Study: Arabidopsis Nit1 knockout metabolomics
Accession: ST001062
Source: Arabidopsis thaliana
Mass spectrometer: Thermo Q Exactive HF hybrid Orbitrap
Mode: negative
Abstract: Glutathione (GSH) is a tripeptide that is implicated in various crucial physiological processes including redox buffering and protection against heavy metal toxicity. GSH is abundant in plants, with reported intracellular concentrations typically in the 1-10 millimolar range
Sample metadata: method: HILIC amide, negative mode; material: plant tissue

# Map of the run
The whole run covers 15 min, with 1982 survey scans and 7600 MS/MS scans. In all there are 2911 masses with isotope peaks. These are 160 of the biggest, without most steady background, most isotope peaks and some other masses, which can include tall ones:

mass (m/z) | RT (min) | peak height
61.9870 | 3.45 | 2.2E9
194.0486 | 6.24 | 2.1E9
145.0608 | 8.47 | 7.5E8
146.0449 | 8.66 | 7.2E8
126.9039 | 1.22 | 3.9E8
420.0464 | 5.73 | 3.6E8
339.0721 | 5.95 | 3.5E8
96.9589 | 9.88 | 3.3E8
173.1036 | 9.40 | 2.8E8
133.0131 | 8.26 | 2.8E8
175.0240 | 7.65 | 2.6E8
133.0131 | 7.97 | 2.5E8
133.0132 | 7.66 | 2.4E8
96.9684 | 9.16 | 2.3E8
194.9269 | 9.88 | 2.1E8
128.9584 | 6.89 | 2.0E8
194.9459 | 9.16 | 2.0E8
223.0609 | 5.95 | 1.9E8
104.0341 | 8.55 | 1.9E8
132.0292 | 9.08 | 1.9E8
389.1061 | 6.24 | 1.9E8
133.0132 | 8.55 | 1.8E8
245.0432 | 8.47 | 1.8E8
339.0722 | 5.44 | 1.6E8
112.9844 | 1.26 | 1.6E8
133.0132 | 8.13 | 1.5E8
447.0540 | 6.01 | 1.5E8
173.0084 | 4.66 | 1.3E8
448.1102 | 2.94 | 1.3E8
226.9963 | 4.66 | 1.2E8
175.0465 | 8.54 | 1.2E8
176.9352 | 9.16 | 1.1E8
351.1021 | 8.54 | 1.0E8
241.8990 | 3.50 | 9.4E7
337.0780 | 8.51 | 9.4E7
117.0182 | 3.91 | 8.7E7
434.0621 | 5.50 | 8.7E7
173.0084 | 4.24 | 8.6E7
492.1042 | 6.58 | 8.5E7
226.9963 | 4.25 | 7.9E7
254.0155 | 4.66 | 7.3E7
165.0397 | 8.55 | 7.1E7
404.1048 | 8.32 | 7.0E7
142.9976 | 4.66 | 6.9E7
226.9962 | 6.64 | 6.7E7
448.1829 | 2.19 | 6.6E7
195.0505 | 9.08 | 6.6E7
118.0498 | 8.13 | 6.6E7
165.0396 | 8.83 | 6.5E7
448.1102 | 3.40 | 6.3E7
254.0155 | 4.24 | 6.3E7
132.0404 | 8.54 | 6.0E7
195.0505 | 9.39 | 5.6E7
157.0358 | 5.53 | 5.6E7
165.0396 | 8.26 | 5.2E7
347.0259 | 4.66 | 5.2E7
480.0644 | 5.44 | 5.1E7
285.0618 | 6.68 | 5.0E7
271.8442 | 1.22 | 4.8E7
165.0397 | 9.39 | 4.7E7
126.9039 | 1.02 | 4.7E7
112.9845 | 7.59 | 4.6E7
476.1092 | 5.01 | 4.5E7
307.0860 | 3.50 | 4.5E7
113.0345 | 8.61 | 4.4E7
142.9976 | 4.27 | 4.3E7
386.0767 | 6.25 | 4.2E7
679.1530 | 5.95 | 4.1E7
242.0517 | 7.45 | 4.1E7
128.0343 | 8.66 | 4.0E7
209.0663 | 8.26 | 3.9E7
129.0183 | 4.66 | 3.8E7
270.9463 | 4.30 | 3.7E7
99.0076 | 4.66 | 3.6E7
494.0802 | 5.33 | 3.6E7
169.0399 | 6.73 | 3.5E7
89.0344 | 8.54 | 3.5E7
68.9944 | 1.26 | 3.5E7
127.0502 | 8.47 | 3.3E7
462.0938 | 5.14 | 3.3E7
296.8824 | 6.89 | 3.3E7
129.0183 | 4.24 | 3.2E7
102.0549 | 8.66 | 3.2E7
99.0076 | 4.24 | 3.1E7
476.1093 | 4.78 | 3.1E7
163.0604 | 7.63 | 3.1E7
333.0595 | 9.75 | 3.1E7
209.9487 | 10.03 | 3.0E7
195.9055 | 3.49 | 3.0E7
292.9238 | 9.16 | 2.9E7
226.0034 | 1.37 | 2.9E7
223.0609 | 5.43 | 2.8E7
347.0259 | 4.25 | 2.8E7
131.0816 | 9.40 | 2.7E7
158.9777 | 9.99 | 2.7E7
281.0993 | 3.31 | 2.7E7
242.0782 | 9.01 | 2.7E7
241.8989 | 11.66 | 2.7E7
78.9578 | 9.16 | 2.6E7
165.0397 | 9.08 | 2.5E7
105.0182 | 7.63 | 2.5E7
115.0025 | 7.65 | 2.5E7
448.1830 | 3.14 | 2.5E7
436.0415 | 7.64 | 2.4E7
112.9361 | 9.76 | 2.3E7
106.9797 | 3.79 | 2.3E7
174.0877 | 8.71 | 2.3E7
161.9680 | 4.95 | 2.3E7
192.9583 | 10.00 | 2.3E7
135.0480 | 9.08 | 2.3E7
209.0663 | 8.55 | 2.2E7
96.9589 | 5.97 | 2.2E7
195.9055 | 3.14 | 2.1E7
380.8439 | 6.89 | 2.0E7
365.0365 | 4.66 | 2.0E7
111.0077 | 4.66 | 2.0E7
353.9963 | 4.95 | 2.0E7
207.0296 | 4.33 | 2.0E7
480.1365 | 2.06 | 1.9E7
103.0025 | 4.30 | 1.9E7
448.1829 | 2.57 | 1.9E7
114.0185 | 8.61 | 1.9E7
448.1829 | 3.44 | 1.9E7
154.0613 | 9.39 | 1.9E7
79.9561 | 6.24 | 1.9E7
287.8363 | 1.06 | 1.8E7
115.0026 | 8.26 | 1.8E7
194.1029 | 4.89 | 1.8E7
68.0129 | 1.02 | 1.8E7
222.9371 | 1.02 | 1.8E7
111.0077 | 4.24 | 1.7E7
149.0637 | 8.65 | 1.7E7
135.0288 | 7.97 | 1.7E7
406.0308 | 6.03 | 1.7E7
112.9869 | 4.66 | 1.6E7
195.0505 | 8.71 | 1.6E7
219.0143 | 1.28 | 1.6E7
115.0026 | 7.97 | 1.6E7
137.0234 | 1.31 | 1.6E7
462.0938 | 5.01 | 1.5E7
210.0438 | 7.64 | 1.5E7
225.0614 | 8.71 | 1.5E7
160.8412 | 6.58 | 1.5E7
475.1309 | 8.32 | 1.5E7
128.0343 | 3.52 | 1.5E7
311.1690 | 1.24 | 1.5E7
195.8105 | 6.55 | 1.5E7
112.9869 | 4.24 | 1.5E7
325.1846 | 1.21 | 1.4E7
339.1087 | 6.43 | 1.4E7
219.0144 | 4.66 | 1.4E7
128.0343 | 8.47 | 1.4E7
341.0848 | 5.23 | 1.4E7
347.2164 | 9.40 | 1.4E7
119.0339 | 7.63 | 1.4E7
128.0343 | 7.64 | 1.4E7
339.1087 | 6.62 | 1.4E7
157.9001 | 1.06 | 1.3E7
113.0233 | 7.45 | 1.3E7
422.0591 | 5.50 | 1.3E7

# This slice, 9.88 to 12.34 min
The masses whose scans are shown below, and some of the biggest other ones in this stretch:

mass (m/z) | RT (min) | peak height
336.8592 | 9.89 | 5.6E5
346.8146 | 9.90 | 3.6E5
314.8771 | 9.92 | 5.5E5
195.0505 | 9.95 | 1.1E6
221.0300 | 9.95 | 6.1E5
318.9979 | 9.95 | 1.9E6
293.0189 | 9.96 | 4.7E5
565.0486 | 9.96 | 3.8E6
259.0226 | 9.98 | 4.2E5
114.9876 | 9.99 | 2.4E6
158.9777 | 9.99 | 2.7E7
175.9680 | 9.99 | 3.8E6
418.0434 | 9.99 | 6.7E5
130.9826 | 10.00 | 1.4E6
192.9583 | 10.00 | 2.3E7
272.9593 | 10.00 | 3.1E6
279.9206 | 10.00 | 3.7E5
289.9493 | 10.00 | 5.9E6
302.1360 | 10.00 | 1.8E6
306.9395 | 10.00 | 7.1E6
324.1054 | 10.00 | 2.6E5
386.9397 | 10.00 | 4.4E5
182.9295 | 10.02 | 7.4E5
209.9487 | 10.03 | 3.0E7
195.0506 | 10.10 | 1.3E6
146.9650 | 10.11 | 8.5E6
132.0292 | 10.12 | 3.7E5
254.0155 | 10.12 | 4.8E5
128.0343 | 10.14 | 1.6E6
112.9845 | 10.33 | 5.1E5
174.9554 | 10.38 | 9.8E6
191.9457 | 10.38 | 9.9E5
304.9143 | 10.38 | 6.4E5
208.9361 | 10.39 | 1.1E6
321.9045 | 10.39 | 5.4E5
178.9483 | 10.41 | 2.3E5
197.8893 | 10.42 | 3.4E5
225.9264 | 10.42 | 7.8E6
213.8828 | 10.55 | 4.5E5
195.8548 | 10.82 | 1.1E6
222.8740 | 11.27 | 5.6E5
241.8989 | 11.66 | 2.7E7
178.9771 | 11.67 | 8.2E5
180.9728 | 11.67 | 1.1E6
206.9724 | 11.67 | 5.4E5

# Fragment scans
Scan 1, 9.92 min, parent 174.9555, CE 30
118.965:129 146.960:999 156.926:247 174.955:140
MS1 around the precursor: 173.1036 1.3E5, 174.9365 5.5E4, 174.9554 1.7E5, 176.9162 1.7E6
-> Reads as inorganic or metal-containing ion.

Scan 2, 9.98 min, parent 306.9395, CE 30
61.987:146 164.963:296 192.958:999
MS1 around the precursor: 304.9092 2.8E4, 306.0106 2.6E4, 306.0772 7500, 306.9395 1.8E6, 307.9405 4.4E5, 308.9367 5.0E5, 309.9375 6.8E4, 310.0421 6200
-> Reads as inorganic or metal-containing ion.

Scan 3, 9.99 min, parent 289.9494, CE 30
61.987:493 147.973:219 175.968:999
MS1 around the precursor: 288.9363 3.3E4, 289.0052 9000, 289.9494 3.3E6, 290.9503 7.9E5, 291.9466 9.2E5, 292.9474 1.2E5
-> Reads as inorganic or metal-containing ion.

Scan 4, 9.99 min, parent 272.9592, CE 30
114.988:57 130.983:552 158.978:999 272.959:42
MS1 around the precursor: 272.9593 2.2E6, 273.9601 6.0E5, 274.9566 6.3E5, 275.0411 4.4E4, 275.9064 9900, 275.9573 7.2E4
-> Reads as inorganic or metal-containing ion.

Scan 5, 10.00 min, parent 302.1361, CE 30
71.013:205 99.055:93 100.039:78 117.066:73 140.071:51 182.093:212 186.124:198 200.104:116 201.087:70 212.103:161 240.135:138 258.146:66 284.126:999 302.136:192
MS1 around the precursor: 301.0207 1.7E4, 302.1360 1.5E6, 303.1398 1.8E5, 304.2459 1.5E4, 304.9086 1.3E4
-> [M-H]- of C12H21N3O6; best candidate, uncertain: Nicotianamine, NC(CCNC(CCN1CCC1C(=O)O)C(=O)O)C(=O)O. Likely class: Carboxylic acids and derivatives.
Fragment ions:
- 71.013 C3H3O2-
- 99.055 C4H7N2O-
- 100.039 C4H6NO2-
- 117.066 C4H9N2O2-
- 140.071 C7H10NO2-
- 182.093 C8H12N3O2-
- 200.104 C8H14N3O3-
- 201.087 C8H13N2O4-
- 212.103 C9H14N3O3- (C3H6O3 lost)
- 240.135 C11H18N3O3- (CH2O3 lost)
- 258.146 C11H20N3O4- (CO2 lost)
- 284.126 C12H18N3O5- (H2O lost)
- 302.136 precursor
Ranked candidates for C12H21N3O6 [M-H]-:
- Nicotianamine, NC(CCNC(CCN1CCC1C(=O)O)C(=O)O)C(=O)O: 0.54
- none of these: 0.46

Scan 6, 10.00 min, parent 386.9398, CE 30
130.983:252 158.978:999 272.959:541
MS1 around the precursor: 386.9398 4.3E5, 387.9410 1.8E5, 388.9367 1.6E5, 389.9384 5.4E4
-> Reads as inorganic or metal-containing ion.

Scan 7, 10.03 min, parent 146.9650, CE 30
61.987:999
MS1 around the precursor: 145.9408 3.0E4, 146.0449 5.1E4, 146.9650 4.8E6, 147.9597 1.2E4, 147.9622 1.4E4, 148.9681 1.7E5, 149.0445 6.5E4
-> Reads as inorganic or metal-containing ion. A better scan would help confirm this.

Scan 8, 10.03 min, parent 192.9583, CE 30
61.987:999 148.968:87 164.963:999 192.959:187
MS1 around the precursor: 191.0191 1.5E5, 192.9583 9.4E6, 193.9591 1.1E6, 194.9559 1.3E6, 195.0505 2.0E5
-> Reads as inorganic or metal-containing ion. A better scan would help confirm this.

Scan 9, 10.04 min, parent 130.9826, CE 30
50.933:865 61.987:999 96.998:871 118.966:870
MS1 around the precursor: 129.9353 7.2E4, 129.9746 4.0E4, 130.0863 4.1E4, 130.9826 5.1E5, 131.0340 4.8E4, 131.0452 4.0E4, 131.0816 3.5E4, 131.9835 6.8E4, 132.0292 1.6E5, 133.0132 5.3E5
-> Reads as inorganic or metal-containing ion.

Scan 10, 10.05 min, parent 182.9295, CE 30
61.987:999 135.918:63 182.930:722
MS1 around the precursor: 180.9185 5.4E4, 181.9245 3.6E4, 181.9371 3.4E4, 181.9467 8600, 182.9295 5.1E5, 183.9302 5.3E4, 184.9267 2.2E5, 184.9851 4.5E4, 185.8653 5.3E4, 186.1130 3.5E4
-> Reads as inorganic or metal-containing ion. A better scan would help confirm this.

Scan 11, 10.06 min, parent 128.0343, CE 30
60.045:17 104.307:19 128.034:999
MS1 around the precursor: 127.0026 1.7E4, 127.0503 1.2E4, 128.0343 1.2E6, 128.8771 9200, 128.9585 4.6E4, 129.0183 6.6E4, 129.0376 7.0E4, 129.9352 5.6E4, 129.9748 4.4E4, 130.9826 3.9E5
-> Ion formula probably C5H6NO3-. A better scan would help confirm this.

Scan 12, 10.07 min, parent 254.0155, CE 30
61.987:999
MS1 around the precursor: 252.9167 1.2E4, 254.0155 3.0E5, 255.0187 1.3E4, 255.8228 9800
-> Reads as inorganic or metal-containing ion.

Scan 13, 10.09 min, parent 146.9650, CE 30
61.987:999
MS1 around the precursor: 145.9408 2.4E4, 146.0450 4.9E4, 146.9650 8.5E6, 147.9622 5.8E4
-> Reads as inorganic or metal-containing ion. A better scan would help confirm this.

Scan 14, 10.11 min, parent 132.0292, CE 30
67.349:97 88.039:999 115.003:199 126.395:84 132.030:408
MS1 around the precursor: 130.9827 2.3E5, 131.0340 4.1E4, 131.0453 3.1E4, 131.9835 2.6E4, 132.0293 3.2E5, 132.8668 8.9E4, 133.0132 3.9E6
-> C4H7NO4, seen as [M-H]-; assigned to Aspartic acid, NC(CC(=O)O)C(=O)O.
Fragment ions:
- 88.039 C3H6NO2- (CO2 lost)
- 115.003 C4H3O4- (NH3 lost)
- 132.030 precursor
Ranked candidates for C4H7NO4 [M-H]-:
- Aspartic acid, NC(CC(=O)O)C(=O)O: 0.96
- none of these: 0.04

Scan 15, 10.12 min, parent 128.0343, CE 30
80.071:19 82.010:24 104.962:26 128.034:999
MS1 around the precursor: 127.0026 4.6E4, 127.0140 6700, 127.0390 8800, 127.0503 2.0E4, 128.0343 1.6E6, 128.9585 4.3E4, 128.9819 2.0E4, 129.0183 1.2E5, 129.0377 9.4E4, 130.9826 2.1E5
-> Ion formula probably C5H6NO3-. A better scan would help confirm this.

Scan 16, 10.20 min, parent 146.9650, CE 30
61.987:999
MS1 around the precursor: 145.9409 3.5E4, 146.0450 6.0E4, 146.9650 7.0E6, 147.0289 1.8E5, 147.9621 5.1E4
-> Reads as inorganic or metal-containing ion. A better scan would help confirm this.

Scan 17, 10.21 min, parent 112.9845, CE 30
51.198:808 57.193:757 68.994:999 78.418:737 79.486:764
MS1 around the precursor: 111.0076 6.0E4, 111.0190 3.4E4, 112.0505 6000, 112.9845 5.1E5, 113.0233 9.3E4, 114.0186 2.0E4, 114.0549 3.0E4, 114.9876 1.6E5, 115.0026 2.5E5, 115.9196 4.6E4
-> The ion is C2F3O2-. A better scan would help confirm this. Some main peaks are unassigned, so the spectrum may be mixed.

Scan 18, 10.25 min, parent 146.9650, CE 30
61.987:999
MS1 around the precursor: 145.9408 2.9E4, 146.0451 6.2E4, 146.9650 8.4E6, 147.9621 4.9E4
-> Reads as inorganic or metal-containing ion. A better scan would help confirm this.

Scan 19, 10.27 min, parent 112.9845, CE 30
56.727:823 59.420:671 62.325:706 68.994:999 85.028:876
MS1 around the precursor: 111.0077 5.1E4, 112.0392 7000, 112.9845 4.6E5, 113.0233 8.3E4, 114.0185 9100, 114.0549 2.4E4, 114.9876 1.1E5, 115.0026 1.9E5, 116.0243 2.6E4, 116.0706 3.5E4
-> The ion is C2F3O2-. A better scan would help confirm this. Some main peaks are unassigned, so the spectrum may be mixed.

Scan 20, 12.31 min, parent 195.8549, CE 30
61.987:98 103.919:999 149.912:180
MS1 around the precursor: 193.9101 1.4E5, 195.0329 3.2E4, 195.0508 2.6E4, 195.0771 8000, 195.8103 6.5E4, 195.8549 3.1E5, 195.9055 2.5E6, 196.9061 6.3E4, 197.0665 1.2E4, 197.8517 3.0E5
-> Reads as inorganic or metal-containing ion. The spectrum may be mixed.

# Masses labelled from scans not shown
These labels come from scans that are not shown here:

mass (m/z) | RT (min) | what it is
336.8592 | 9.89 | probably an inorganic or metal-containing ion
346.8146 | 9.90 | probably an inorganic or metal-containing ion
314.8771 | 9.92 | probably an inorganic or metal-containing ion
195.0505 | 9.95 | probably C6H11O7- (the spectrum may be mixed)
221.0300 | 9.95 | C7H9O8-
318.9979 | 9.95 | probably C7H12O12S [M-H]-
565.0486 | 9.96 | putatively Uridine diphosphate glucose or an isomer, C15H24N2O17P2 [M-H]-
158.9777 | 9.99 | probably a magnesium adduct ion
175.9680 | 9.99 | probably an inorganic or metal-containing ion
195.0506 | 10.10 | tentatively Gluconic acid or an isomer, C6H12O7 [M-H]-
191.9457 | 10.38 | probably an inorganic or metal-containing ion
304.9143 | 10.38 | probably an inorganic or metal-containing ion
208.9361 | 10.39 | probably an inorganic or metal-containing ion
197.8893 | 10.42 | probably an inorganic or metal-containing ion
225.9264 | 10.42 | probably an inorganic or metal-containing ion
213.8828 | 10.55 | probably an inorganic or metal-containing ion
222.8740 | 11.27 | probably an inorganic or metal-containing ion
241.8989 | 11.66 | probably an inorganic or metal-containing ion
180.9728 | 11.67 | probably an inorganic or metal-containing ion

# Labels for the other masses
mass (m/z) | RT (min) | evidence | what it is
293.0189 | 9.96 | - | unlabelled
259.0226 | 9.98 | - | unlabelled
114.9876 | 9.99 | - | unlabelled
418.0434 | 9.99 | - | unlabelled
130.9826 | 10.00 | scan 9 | probably an inorganic or metal-containing ion
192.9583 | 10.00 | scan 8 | probably an inorganic or metal-containing ion
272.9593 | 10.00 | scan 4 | probably an inorganic or metal-containing ion
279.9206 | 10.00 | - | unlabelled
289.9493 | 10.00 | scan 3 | probably an inorganic or metal-containing ion
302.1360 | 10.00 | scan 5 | tentatively Nicotianamine, C12H21N3O6 [M-H]-
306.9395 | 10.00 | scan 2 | probably an inorganic or metal-containing ion
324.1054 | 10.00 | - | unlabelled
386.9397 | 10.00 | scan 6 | probably an inorganic or metal-containing ion
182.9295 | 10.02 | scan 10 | probably an inorganic or metal-containing ion
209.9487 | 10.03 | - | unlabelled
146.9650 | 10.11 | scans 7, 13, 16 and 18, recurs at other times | probably an inorganic or metal-containing ion (perhaps background, or a peak's tail)
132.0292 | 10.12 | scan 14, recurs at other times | Aspartic acid, C4H7NO4 [M-H]- (perhaps background, or a peak's tail)
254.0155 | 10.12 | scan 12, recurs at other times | probably an inorganic or metal-containing ion (perhaps background, or a peak's tail)
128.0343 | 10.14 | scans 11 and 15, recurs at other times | tentatively C5H6NO3- (perhaps background, or a peak's tail)
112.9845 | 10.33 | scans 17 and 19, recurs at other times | probably C2F3O2- (the spectrum may be mixed) (perhaps background, or a peak's tail)
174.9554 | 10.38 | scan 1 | probably an inorganic or metal-containing ion
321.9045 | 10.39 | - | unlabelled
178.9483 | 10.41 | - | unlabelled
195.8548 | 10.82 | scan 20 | probably an inorganic or metal-containing ion
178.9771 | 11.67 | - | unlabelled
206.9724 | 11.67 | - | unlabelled